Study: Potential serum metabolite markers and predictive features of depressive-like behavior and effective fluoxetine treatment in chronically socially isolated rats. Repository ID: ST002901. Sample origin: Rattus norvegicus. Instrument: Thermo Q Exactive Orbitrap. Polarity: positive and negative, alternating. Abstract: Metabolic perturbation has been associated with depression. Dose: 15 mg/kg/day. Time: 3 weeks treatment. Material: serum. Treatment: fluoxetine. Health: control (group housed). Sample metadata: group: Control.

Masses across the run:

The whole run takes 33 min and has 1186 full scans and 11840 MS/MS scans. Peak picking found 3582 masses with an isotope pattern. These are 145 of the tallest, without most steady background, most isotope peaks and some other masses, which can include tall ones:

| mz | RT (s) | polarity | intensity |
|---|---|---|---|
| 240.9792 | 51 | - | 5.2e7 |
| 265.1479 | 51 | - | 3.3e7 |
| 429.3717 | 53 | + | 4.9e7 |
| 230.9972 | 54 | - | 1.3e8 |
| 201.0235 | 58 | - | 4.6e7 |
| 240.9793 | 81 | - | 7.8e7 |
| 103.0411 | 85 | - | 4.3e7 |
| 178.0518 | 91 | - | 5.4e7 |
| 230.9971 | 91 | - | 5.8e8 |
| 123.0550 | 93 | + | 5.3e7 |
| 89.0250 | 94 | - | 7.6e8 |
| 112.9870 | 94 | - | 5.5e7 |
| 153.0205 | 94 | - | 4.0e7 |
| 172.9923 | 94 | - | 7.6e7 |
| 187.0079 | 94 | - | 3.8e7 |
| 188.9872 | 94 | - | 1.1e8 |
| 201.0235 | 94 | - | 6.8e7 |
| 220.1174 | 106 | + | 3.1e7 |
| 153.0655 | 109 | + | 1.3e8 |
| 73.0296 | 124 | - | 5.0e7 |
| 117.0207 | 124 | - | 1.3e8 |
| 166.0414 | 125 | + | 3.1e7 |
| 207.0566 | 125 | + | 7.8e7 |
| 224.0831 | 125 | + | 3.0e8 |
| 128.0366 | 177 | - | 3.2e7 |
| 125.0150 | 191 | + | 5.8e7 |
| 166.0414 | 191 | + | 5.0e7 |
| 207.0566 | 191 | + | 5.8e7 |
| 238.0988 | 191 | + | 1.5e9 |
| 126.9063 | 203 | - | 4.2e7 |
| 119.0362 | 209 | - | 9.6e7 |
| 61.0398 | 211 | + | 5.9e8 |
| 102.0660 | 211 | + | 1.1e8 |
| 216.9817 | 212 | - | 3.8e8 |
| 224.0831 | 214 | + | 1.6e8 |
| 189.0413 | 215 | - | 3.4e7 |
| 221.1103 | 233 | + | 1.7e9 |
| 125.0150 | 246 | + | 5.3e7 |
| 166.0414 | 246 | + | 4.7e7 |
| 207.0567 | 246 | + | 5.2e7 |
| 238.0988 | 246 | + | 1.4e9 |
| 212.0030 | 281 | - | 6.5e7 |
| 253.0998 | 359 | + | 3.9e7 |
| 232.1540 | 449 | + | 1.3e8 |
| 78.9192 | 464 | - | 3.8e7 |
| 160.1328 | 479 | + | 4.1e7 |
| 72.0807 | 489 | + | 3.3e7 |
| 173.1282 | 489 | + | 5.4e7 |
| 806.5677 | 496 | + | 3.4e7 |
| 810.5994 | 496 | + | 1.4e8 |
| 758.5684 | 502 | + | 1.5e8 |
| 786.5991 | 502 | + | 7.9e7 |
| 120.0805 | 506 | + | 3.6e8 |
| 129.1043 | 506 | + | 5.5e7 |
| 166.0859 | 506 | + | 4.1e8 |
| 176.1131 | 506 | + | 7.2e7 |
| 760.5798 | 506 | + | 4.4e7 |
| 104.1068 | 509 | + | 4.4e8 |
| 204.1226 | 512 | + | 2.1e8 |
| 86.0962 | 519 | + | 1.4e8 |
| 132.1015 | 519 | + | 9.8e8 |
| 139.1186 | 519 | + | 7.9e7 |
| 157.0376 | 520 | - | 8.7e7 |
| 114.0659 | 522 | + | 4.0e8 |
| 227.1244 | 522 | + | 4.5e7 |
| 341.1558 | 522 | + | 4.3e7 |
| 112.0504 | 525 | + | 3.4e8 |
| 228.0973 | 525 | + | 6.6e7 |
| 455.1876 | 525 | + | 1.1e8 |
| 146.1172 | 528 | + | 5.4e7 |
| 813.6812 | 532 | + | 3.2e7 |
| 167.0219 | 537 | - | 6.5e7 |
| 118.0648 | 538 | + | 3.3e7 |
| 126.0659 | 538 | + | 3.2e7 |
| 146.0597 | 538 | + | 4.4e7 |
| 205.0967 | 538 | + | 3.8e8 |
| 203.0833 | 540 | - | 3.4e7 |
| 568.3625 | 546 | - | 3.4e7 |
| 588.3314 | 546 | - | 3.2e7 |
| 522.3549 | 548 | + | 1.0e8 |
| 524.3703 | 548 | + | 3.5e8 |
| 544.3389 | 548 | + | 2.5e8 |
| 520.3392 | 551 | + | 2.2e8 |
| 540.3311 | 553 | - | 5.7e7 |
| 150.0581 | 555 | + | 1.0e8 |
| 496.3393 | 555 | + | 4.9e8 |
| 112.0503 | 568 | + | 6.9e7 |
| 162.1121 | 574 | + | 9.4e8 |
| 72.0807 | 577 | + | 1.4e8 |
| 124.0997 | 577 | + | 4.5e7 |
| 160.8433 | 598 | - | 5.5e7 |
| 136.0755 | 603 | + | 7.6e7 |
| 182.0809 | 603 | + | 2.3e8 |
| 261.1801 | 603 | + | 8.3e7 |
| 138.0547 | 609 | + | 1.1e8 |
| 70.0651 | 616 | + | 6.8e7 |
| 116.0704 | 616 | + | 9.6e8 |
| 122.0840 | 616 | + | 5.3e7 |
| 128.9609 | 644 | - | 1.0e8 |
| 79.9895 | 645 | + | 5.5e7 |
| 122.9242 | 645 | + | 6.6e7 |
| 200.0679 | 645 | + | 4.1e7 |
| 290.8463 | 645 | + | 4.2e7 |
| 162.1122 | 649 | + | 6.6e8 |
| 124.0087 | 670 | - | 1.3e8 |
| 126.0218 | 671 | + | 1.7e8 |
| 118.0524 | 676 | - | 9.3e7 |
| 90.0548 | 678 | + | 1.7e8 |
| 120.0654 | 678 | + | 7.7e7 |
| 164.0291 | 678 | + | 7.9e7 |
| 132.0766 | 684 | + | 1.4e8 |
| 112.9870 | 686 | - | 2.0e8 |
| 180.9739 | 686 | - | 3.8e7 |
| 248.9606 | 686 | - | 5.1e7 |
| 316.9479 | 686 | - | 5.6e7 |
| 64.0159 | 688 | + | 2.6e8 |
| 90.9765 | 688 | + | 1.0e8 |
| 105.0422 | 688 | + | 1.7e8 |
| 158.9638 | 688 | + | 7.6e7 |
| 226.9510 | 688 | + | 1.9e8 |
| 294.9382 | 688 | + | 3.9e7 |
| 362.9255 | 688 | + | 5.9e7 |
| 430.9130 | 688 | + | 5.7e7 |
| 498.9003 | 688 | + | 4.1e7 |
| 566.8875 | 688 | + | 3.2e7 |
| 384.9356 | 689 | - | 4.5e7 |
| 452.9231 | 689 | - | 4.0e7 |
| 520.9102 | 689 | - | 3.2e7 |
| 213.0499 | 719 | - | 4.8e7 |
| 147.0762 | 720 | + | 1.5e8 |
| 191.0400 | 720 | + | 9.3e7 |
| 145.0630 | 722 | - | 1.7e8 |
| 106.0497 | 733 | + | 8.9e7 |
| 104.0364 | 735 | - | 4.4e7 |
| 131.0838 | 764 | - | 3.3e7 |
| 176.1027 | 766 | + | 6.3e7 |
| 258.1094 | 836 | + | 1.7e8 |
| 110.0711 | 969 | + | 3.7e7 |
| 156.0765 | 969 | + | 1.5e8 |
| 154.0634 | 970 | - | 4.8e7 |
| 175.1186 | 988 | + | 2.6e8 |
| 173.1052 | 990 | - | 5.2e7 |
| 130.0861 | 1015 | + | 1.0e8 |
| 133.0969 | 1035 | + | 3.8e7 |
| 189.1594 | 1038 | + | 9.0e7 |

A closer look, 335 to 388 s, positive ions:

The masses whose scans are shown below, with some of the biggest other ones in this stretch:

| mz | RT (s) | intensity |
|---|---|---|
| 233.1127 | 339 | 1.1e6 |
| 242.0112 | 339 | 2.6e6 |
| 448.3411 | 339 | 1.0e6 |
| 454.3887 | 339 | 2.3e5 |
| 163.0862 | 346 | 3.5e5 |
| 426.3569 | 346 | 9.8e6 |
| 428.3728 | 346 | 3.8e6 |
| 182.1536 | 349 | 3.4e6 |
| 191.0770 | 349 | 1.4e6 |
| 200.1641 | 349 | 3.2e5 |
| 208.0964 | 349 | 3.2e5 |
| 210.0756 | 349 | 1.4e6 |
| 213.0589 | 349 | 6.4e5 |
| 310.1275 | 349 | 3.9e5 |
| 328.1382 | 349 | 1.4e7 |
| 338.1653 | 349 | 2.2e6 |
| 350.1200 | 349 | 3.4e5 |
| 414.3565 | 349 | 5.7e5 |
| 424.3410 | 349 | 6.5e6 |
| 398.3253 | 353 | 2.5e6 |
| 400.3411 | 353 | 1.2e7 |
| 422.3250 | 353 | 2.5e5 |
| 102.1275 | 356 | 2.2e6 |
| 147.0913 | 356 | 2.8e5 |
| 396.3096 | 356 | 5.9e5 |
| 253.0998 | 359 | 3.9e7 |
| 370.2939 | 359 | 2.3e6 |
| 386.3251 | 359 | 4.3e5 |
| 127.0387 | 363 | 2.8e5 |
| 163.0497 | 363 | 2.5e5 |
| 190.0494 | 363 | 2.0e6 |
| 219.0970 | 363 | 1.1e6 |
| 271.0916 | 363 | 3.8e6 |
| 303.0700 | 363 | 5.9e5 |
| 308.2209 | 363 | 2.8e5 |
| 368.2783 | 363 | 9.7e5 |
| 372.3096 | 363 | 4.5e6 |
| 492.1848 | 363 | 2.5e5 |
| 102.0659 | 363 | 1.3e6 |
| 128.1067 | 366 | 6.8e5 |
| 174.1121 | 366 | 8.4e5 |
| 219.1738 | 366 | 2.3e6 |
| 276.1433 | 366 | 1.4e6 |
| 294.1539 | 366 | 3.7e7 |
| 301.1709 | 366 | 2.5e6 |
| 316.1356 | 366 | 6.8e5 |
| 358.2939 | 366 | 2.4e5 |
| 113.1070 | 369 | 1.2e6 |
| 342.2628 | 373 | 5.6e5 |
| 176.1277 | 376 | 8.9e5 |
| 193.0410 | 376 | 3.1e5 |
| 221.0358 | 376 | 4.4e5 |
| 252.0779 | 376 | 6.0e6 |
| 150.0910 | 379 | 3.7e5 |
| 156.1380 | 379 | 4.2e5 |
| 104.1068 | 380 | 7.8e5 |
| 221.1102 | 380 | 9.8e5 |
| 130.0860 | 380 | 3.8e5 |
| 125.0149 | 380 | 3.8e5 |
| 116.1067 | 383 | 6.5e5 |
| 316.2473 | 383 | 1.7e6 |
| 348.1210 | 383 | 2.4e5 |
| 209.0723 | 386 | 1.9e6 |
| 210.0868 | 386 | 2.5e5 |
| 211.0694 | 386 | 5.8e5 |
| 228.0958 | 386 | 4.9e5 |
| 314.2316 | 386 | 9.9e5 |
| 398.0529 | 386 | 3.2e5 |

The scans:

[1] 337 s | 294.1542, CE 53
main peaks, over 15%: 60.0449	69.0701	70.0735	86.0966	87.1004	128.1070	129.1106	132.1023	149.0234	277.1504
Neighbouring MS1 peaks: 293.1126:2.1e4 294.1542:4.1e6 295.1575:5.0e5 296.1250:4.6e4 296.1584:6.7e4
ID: Best ion formula, uncertain: C12H24NO7+.
Fragment ions: m/z 60.0449 C2H6NO+; m/z 69.0701 C5H9+; m/z 86.0966 C5H12N+; m/z 128.1070 C7H14NO+; m/z 132.1023 C6H14NO2+; m/z 149.0234 C8H5O3+

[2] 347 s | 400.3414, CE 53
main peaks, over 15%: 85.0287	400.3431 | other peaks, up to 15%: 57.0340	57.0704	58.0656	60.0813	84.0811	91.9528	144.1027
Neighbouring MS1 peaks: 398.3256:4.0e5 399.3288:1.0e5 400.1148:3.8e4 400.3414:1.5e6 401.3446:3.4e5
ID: The ion is C23H46NO4+. Likely class: Fatty Acyls.
Fragment ions: m/z 57.0340 C3H5O+; m/z 60.0813 C3H10N+; m/z 84.0811 C5H10N+; m/z 85.0287 C4H5O2+; m/z 400.3431 C23H46NO4+ precursor

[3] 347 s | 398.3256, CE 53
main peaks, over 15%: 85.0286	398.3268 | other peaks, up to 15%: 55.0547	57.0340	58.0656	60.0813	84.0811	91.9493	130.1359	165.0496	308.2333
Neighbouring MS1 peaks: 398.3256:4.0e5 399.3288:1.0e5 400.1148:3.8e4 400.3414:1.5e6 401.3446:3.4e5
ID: The ion is C23H44NO4+. Likely class: Fatty Acyls.
Fragment ions: m/z 55.0547 C4H7+; m/z 57.0340 C3H5O+; m/z 60.0813 C3H10N+; m/z 84.0811 C5H10N+; m/z 85.0286 C4H5O2+; m/z 398.3268 C23H44NO4+ precursor

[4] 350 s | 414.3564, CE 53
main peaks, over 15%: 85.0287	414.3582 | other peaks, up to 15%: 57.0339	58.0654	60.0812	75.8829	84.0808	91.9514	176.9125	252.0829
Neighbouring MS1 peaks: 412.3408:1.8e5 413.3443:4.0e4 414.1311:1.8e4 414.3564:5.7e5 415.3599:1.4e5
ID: The ion is C24H48NO4+.
Fragment ions: m/z 57.0339 C3H5O+; m/z 58.0654 C3H8N+; m/z 60.0812 C3H10N+; m/z 84.0808 C5H10N+; m/z 85.0287 C4H5O2+; m/z 414.3582 C24H48NO4+ precursor

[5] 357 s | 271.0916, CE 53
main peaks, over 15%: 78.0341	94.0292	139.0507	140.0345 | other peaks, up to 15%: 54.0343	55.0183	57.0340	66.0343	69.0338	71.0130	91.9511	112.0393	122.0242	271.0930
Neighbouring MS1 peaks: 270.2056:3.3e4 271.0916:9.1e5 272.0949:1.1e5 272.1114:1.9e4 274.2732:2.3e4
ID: Likely formula C11H14N2O6 ([M+H]+, ion C11H15N2O6+).
Fragment ions: m/z 55.0183 C3H3O+; m/z 57.0340 C3H5O+; m/z 69.0338 C4H5O+; m/z 71.0130 C3H3O2+; m/z 78.0341 C5H4N+; m/z 94.0292 C5H4NO+; m/z 122.0242 C6H4NO2+; m/z 139.0507 C6H7N2O2+; m/z 140.0345 C6H6NO3+; m/z 271.0930 C11H15N2O6+ precursor
Chance of each structure for C11H14N2O6 [M+H]+: 1 Beta-ribofuranosylpyridin-4-one 3-carboxamide, NC(=O)c1cn(C2OC(CO)C(O)C2O)ccc1=O 13%; NC(=O)c1cccn(C2OC(CO)C(O)C2O)c1=O 6%; other 81%

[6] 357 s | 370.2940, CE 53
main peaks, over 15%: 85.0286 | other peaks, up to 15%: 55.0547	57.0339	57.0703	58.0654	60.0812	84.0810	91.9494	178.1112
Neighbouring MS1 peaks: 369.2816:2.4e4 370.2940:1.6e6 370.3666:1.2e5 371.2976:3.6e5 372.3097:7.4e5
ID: The ion is C21H40NO4+. Likely class: Fatty Acyls.
Fragment ions: m/z 57.0339 C3H5O+; m/z 60.0812 C3H10N+; m/z 84.0810 C5H10N+; m/z 85.0286 C4H5O2+

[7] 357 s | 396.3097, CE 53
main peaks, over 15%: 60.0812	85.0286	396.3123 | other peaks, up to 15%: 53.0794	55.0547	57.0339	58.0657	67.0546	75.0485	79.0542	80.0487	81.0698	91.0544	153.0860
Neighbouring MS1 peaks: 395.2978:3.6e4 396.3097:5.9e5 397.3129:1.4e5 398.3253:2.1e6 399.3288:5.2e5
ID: The ion is C23H42NO4+. Likely class: Fatty Acyls.
Fragment ions: m/z 55.0547 C4H7+; m/z 57.0339 C3H5O+; m/z 58.0657 C3H8N+; m/z 60.0812 C3H10N+; m/z 67.0546 C5H7+; m/z 79.0542 C6H7+; m/z 81.0698 C6H9+; m/z 85.0286 C4H5O2+; m/z 91.0544 C7H7+; m/z 396.3123 C23H42NO4+ precursor

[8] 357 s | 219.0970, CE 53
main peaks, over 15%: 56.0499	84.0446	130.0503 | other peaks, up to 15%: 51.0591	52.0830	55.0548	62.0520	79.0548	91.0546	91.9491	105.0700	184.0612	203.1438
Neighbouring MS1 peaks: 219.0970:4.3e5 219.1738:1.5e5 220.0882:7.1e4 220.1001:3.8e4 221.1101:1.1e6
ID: Likely formula C8H14N2O5 ([M+H]+, ion C8H15N2O5+). Likely class: Carboxylic acids and derivatives.
Fragment ions: m/z 55.0548 C4H7+; m/z 56.0499 C3H6N+; m/z 79.0548 C6H7+; m/z 84.0446 C4H6NO+; m/z 91.0546 C7H7+; m/z 130.0503 C5H8NO3+ (C3H7NO2 lost); m/z 184.0612 C8H10NO4+ (H2O + NH3 lost)

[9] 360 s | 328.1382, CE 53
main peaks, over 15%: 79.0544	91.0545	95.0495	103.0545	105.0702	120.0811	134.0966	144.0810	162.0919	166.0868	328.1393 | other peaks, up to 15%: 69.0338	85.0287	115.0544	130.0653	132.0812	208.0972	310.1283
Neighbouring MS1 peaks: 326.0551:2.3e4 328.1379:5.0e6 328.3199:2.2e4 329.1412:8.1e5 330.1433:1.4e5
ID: Likely formula C15H21NO7 ([M+H]+, ion C15H22NO7+).
Fragment ions: m/z 69.0338 C4H5O+; m/z 79.0544 C6H7+; m/z 85.0287 C4H5O2+; m/z 91.0545 C7H7+; m/z 95.0495 C6H7O+; m/z 103.0545 C8H7+; m/z 105.0702 C8H9+; m/z 115.0544 C9H7+; m/z 120.0811 C8H10N+; m/z 130.0653 C9H8N+; m/z 132.0812 C9H10N+; m/z 134.0966 C9H12N+; m/z 144.0810 C10H10N+; m/z 162.0919 C10H12NO+; m/z 166.0868 C9H12NO2+; m/z 208.0972 C11H14NO3+; m/z 328.1393 C15H22NO7+ precursor
Chance of each structure for C15H21NO7 [M+H]+: O=CC(NC(Cc1ccccc1)C(=O)O)C(O)C(O)C(O)CO 13%; O=C(O)C(Cc1ccccc1)NC1OC(CO)C(O)C(O)C1O (in silico) 5%; other 82%

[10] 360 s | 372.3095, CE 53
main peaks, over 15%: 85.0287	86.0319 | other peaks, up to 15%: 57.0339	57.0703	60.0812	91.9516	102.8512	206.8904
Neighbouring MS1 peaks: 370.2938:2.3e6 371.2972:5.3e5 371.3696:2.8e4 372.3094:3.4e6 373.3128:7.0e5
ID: Lipid CAR 14:0 (C21H41NO4, [M+H]+), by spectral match.
Fragment ions: m/z 57.0339 C3H5O+; m/z 57.0703 C4H9+; m/z 60.0812 C3H10N+; m/z 85.0287 C4H5O2+

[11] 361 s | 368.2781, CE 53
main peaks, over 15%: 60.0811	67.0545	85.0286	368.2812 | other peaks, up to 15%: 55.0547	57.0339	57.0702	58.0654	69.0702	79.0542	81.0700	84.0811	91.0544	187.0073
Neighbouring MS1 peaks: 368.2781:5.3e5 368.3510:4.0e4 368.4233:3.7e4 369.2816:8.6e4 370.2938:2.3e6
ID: The ion is C21H38NO4+.
Fragment ions: m/z 55.0547 C4H7+; m/z 57.0339 C3H5O+; m/z 58.0654 C3H8N+; m/z 60.0811 C3H10N+; m/z 67.0545 C5H7+; m/z 69.0702 C5H9+; m/z 79.0542 C6H7+; m/z 81.0700 C6H9+; m/z 84.0811 C5H10N+; m/z 85.0286 C4H5O2+; m/z 91.0544 C7H7+; m/z 368.2812 C21H38NO4+ precursor

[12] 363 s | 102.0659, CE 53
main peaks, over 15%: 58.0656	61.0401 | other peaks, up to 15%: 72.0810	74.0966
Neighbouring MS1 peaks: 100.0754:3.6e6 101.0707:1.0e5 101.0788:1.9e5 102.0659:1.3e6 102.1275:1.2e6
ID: The ion is C3H8N3O+.

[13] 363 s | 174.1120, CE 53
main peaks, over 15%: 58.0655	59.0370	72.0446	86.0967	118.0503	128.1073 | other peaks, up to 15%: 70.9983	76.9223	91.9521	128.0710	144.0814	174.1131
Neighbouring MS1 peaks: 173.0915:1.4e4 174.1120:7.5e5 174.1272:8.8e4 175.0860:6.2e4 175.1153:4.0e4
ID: The ion is C8H16NO3+.
Fragment ions: m/z 58.0655 C3H8N+; m/z 72.0446 C3H6NO+; m/z 86.0967 C5H12N+ (C3H4O3 lost); m/z 118.0503 C4H8NO3+ (C4H8 lost); m/z 128.0710 C6H10NO2+ (C2H6O lost); m/z 128.1073 C7H14NO+ (CH2O2 lost); m/z 174.1131 C8H16NO3+ precursor

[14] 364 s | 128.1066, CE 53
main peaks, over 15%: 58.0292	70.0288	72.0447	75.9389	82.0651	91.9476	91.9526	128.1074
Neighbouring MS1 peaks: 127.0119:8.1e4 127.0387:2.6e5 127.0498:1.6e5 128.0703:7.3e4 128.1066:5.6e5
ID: This mass peaks at the same time as that of scan 1, which has this ion among its fragments, so it may be a piece broken off in the ion source. From this scan alone: The ion is C7H14NO+.
Fragment ions: m/z 58.0292 C2H4NO+ (C5H10 lost); m/z 70.0288 C3H4NO+ (C4H10 lost); m/z 72.0447 C3H6NO+ (C4H8 lost); m/z 82.0651 C5H8N+ (C2H6O lost); m/z 128.1074 C7H14NO+ precursor

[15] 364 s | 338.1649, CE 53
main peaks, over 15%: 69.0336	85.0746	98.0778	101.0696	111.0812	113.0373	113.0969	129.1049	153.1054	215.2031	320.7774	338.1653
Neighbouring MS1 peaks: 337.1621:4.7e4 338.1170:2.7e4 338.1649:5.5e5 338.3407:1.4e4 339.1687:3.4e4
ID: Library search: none. No confident formula.

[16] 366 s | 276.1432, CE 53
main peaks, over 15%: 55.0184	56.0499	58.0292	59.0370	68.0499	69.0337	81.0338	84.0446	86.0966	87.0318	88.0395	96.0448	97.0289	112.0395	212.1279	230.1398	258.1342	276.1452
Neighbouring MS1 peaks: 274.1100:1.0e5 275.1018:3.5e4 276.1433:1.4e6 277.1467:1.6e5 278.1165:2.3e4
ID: The ion is C12H22NO6+.
Fragment ions: m/z 55.0184 C3H3O+; m/z 56.0499 C3H6N+; m/z 58.0292 C2H4NO+; m/z 68.0499 C4H6N+; m/z 69.0337 C4H5O+; m/z 81.0338 C5H5O+; m/z 84.0446 C4H6NO+; m/z 86.0966 C5H12N+; m/z 88.0395 C3H6NO2+; m/z 96.0448 C5H6NO+; m/z 97.0289 C5H5O2+; m/z 112.0395 C5H6NO2+; m/z 212.1279 C11H18NO3+ (CH2O2 + H2O lost); m/z 230.1398 C11H20NO4+ (CH2O2 lost); m/z 258.1342 C12H20NO5+ (H2O lost); m/z 276.1452 C12H22NO6+ precursor
Chance of each structure for C12H23NO7 [M+H-H2O]+: CC(C)CC(NC(C=O)C(O)C(O)C(O)CO)C(=O)O 13%; other 87%

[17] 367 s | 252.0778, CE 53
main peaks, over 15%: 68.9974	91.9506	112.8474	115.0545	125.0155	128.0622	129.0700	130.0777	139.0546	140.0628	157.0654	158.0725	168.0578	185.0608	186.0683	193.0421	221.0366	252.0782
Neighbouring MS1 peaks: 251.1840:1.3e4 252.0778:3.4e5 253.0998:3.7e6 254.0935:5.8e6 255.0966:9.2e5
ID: Likely formula C13H14ClNO2 ([M+H]+, ion C13H15ClNO2+).
Fragment ions: m/z 68.9974 C3HO2+; m/z 115.0545 C9H7+; m/z 125.0155 C7H6Cl+; m/z 128.0622 C10H8+•; m/z 129.0700 C10H9+; m/z 130.0777 C10H10+•; m/z 139.0546 C11H7+; m/z 140.0628 C11H8+•; m/z 157.0654 C11H9O+ (C2H6ClNO lost); m/z 158.0725 C11H10O+•; m/z 168.0578 C9H11ClN+ (C4H4O2 lost); m/z 185.0608 C9H12ClNO+•; m/z 186.0683 C9H13ClNO+ (C4H2O lost); m/z 193.0421 C11H10ClO+ (C2H5NO lost); m/z 221.0366 C12H10ClO2+ (CH5N lost); m/z 252.0782 C13H15ClNO2+ precursor

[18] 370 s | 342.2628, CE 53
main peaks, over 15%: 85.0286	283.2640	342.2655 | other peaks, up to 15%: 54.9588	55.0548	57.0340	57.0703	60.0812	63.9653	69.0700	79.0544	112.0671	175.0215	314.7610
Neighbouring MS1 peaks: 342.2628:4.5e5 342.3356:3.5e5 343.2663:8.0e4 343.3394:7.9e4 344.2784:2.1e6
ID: The ion is C19H36NO4+. Likely class: Fatty Acyls.
Fragment ions: m/z 55.0548 C4H7+; m/z 57.0340 C3H5O+; m/z 57.0703 C4H9+; m/z 60.0812 C3H10N+; m/z 69.0700 C5H9+; m/z 79.0544 C6H7+; m/z 85.0286 C4H5O2+; m/z 283.2640 C18H35O2+ (CHNO2 lost); m/z 342.2655 C19H36NO4+ precursor

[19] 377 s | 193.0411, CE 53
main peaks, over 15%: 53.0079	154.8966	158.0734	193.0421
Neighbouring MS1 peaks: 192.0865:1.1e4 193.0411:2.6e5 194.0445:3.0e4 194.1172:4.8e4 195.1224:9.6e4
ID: The ion is C11H10ClO+. A better scan would help confirm this.

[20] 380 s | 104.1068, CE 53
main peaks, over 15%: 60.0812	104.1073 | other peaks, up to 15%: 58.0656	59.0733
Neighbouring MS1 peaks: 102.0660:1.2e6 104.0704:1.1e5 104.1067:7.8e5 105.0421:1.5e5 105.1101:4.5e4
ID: [M]+ of C5H14NO; a weak lead is Choline, C[N+](C)(C)CCO or something close to it. Likely class: Organonitrogen compounds.
Fragment ions: m/z 58.0656 C3H8N+ (C2H6O lost); m/z 60.0812 C3H10N+ (C2H4O lost); m/z 104.1073 C5H14NO+ precursor
Chance of each structure for C5H14NO [M]+: Choline, C[N+](C)(C)CCO 47%; other 53%

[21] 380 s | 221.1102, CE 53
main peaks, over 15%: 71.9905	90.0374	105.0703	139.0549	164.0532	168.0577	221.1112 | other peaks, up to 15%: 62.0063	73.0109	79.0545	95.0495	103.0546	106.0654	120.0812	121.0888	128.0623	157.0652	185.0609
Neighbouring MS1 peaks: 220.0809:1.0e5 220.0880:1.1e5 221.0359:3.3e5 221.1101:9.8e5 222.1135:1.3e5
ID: Likely Xylazine, Cc1cccc(C)c1NC1=NCCCS1 (C12H16N2S, [M+H]+). Likely class: Benzene and substituted derivatives.
Fragment ions: m/z 62.0063 CH4NS+; m/z 71.9905 C2H2NS+; m/z 73.0109 C3H5S+; m/z 79.0545 C6H7+; m/z 90.0374 C3H8NS+; m/z 103.0546 C8H7+; m/z 105.0703 C8H9+ from *c1c(C)cccc1C; m/z 106.0654 C7H8N+; m/z 120.0812 C8H10N+ from *Nc1c(C)cccc1C; m/z 121.0888 C8H11N+•; m/z 128.0623 C10H8+•; m/z 164.0532 C9H10NS+ (C3H7N lost); m/z 221.1112 C12H17N2S+ precursor
Chance of each structure for C12H16N2S [M+H]+: Xylazine, Cc1cccc(C)c1NC1=NCCCS1 76%; other 24%

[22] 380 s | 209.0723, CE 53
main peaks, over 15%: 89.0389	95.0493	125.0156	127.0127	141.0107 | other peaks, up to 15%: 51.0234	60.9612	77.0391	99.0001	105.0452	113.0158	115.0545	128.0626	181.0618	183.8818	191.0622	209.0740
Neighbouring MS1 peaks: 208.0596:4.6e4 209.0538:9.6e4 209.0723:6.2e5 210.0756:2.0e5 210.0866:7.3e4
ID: The ion is C12H14ClO+.
Fragment ions: m/z 77.0391 C6H5+; m/z 89.0389 C7H5+; m/z 95.0493 C6H7O+; m/z 99.0001 C5H4Cl+; m/z 113.0158 C6H6Cl+ (C6H8O lost); m/z 115.0545 C9H7+ (C3H7ClO lost); m/z 125.0156 C7H6Cl+ (C5H8O lost); m/z 141.0107 C7H6ClO+ (C5H8 lost); m/z 191.0622 C12H12Cl+ (H2O lost); m/z 209.0740 C12H14ClO+ precursor
Chance of each structure for C12H13ClO [M+H]+: 6-(2-chlorophenyl)bicyclo[3.1.0]hexan-6-ol, OC1(c2ccccc2Cl)C2CCCC21 5%; (2-chlorophenyl)-cyclopentylmethanone, O=C(c1ccccc1Cl)C1CCCC1 4%; 1-(2-chlorophenyl)cyclopentane-1-carbaldehyde, O=CC1(c2ccccc2Cl)CCCC1 4%; 2-(2-chlorophenyl)cyclohexan-1-one, O=C1CCCCC1c1ccccc1Cl 3%; other 84%

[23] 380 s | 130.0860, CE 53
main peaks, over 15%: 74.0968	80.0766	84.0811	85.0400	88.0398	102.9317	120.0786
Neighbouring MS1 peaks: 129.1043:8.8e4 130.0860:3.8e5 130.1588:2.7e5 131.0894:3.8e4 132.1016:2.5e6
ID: The ion is C6H12NO2+.
Fragment ions: m/z 74.0968 C4H12N+ (C2O2 lost); m/z 84.0811 C5H10N+ (CH2O2 lost); m/z 88.0398 C3H6NO2+ (C3H6 lost)

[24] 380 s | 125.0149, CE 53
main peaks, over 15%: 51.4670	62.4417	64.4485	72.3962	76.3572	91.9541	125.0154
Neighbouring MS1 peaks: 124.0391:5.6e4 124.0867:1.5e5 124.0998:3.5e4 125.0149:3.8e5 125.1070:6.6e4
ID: The ion is C7H6Cl+. A better scan would help confirm this. Much of the strong signal is not assigned to this ion.

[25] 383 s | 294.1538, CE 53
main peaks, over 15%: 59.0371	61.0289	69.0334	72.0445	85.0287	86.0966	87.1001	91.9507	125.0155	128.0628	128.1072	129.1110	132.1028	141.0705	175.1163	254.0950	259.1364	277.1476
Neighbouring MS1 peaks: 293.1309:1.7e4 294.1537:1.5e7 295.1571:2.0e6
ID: Likely formula C12H23NO7 ([M+H]+, ion C12H24NO7+).
Fragment ions: m/z 61.0289 C2H5O2+; m/z 69.0334 C4H5O+; m/z 72.0445 C3H6NO+; m/z 85.0287 C4H5O2+; m/z 86.0966 C5H12N+; m/z 128.0628 C10H8+•; m/z 128.1072 C7H14NO+; m/z 132.1028 C6H14NO2+; m/z 141.0705 C11H9+

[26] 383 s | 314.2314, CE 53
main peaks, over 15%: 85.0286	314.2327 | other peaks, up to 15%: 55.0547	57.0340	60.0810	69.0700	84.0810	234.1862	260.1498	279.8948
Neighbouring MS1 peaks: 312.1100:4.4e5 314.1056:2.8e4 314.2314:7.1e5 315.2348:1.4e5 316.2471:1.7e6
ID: The ion is C17H32NO4+. Likely class: Fatty Acyls.
Fragment ions: m/z 55.0547 C4H7+; m/z 57.0340 C3H5O+; m/z 60.0810 C3H10N+; m/z 69.0700 C5H9+; m/z 85.0286 C4H5O2+; m/z 314.2327 C17H32NO4+ precursor

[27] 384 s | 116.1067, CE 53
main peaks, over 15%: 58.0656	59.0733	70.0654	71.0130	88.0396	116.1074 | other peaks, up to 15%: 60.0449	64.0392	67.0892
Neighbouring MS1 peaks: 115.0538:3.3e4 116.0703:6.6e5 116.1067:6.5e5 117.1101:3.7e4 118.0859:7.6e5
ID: The ion is C6H14NO+.
Fragment ions: m/z 58.0656 C3H8N+ (C3H6O lost); m/z 60.0449 C2H6NO+ (C4H8 lost); m/z 70.0654 C4H8N+ (C2H6O lost); m/z 116.1074 C6H14NO+ precursor

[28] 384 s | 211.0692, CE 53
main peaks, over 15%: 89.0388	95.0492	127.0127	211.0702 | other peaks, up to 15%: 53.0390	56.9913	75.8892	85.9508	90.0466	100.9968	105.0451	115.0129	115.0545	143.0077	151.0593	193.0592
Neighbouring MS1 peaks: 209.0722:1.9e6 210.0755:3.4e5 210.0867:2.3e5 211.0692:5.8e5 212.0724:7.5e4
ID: The ion is C12H14ClO+. The selected precursor is its M+2 isotope peak.

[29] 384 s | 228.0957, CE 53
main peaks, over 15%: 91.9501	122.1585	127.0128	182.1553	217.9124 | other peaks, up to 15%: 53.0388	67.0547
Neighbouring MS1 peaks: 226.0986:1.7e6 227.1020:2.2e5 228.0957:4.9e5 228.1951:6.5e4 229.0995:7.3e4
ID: The ion is C12H17ClNO+. The selected precursor is its M+2 isotope peak.

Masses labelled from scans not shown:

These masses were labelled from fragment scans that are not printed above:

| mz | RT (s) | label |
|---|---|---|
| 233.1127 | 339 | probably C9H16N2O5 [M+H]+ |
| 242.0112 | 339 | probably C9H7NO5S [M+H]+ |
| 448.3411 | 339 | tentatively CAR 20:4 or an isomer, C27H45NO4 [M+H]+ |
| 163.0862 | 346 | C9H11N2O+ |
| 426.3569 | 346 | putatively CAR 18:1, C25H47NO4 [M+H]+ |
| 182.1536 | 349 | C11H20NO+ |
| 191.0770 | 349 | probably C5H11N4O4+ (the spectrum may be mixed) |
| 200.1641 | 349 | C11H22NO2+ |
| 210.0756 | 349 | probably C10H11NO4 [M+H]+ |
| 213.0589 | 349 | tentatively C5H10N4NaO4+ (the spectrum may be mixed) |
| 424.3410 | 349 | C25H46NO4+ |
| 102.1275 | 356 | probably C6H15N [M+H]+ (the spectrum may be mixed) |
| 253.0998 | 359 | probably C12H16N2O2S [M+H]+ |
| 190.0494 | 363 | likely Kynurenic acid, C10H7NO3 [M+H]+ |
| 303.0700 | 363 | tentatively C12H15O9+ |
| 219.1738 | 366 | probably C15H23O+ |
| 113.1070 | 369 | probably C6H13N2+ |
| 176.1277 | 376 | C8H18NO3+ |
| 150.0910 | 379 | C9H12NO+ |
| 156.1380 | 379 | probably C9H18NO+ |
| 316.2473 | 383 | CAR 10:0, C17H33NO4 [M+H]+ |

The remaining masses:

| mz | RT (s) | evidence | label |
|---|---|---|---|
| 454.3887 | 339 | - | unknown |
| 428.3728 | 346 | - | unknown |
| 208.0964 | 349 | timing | probably an in-source fragment of the molecule that gives 328.1382 (C15H21NO7) |
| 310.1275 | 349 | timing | probably [M+H-H2O]+ of the molecule that gives 328.1382 (C15H21NO7) |
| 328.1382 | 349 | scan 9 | probably C15H21NO7 [M+H]+ |
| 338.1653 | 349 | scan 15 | unknown |
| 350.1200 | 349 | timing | probably [M+Na]+ of the molecule that gives 328.1382 (C15H21NO7) |
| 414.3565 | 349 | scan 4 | C24H48NO4+ |
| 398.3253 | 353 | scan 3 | C23H44NO4+ |
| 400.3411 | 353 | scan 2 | C23H46NO4+ |
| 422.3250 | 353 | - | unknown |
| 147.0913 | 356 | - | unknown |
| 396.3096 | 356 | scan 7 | C23H42NO4+ |
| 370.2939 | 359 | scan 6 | C21H40NO4+ |
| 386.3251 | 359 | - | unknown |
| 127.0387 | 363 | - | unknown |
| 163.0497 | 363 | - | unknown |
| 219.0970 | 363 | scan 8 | probably C8H14N2O5 [M+H]+ |
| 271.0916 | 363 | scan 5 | probably C11H14N2O6 [M+H]+ |
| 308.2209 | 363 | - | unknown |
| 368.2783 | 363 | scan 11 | C21H38NO4+ |
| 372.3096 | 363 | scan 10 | putatively CAR 14:0, C21H41NO4 [M+H]+ |
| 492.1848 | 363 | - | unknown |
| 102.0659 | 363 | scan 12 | C3H8N3O+ |
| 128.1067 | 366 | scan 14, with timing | C7H14NO+, probably an in-source fragment of the molecule that gives 294.1539 (C12H23NO7) |
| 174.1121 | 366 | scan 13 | C8H16NO3+ |
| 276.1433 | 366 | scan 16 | C12H22NO6+ |
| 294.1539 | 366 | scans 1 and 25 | probably C12H23NO7 [M+H]+ |
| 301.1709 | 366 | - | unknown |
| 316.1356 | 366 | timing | probably [M+Na]+ of the molecule that gives 294.1539 (C12H23NO7) |
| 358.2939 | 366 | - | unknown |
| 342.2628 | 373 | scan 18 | C19H36NO4+ |
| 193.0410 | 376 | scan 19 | probably C11H10ClO+ |
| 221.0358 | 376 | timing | probably an in-source fragment of the molecule that gives 252.0779 (C13H14ClNO2) |
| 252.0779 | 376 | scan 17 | probably C13H14ClNO2 [M+H]+ |
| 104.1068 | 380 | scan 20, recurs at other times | tentatively Choline or an isomer, C5H14NO [M]+ (perhaps background, or a peak's tail) |
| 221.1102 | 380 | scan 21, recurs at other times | likely Xylazine, C12H16N2S [M+H]+ (perhaps background, or a peak's tail) |
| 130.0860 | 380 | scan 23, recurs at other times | C6H12NO2+ (perhaps background, or a peak's tail) |
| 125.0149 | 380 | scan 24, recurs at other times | probably C7H6Cl+ (the spectrum may be mixed) (perhaps background, or a peak's tail) |
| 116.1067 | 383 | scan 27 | C6H14NO+ |
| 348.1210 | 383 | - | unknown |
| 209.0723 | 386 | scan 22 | C12H14ClO+ |
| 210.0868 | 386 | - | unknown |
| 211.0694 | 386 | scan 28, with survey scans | probably an isotope peak of 209.0723 |
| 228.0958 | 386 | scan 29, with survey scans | probably an isotope peak of 226.0988 |
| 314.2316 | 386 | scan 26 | C17H32NO4+ |
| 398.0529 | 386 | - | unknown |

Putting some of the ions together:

- At 349 s, 4 masses probably come from one molecule, C15H21NO7: 328.1382 [M+H]+, 350.1200 [M+Na]+, 310.1275 [M+H-H2O]+ and 208.0964 fragment.
- At 366 s, 3 masses probably come from one molecule, C12H23NO7: 294.1539 [M+H]+, 316.1356 [M+Na]+ and 128.1067 fragment.
- At 376 s, 2 masses probably come from one molecule, C13H14ClNO2: 252.0779 [M+H]+ and 221.0358 fragment.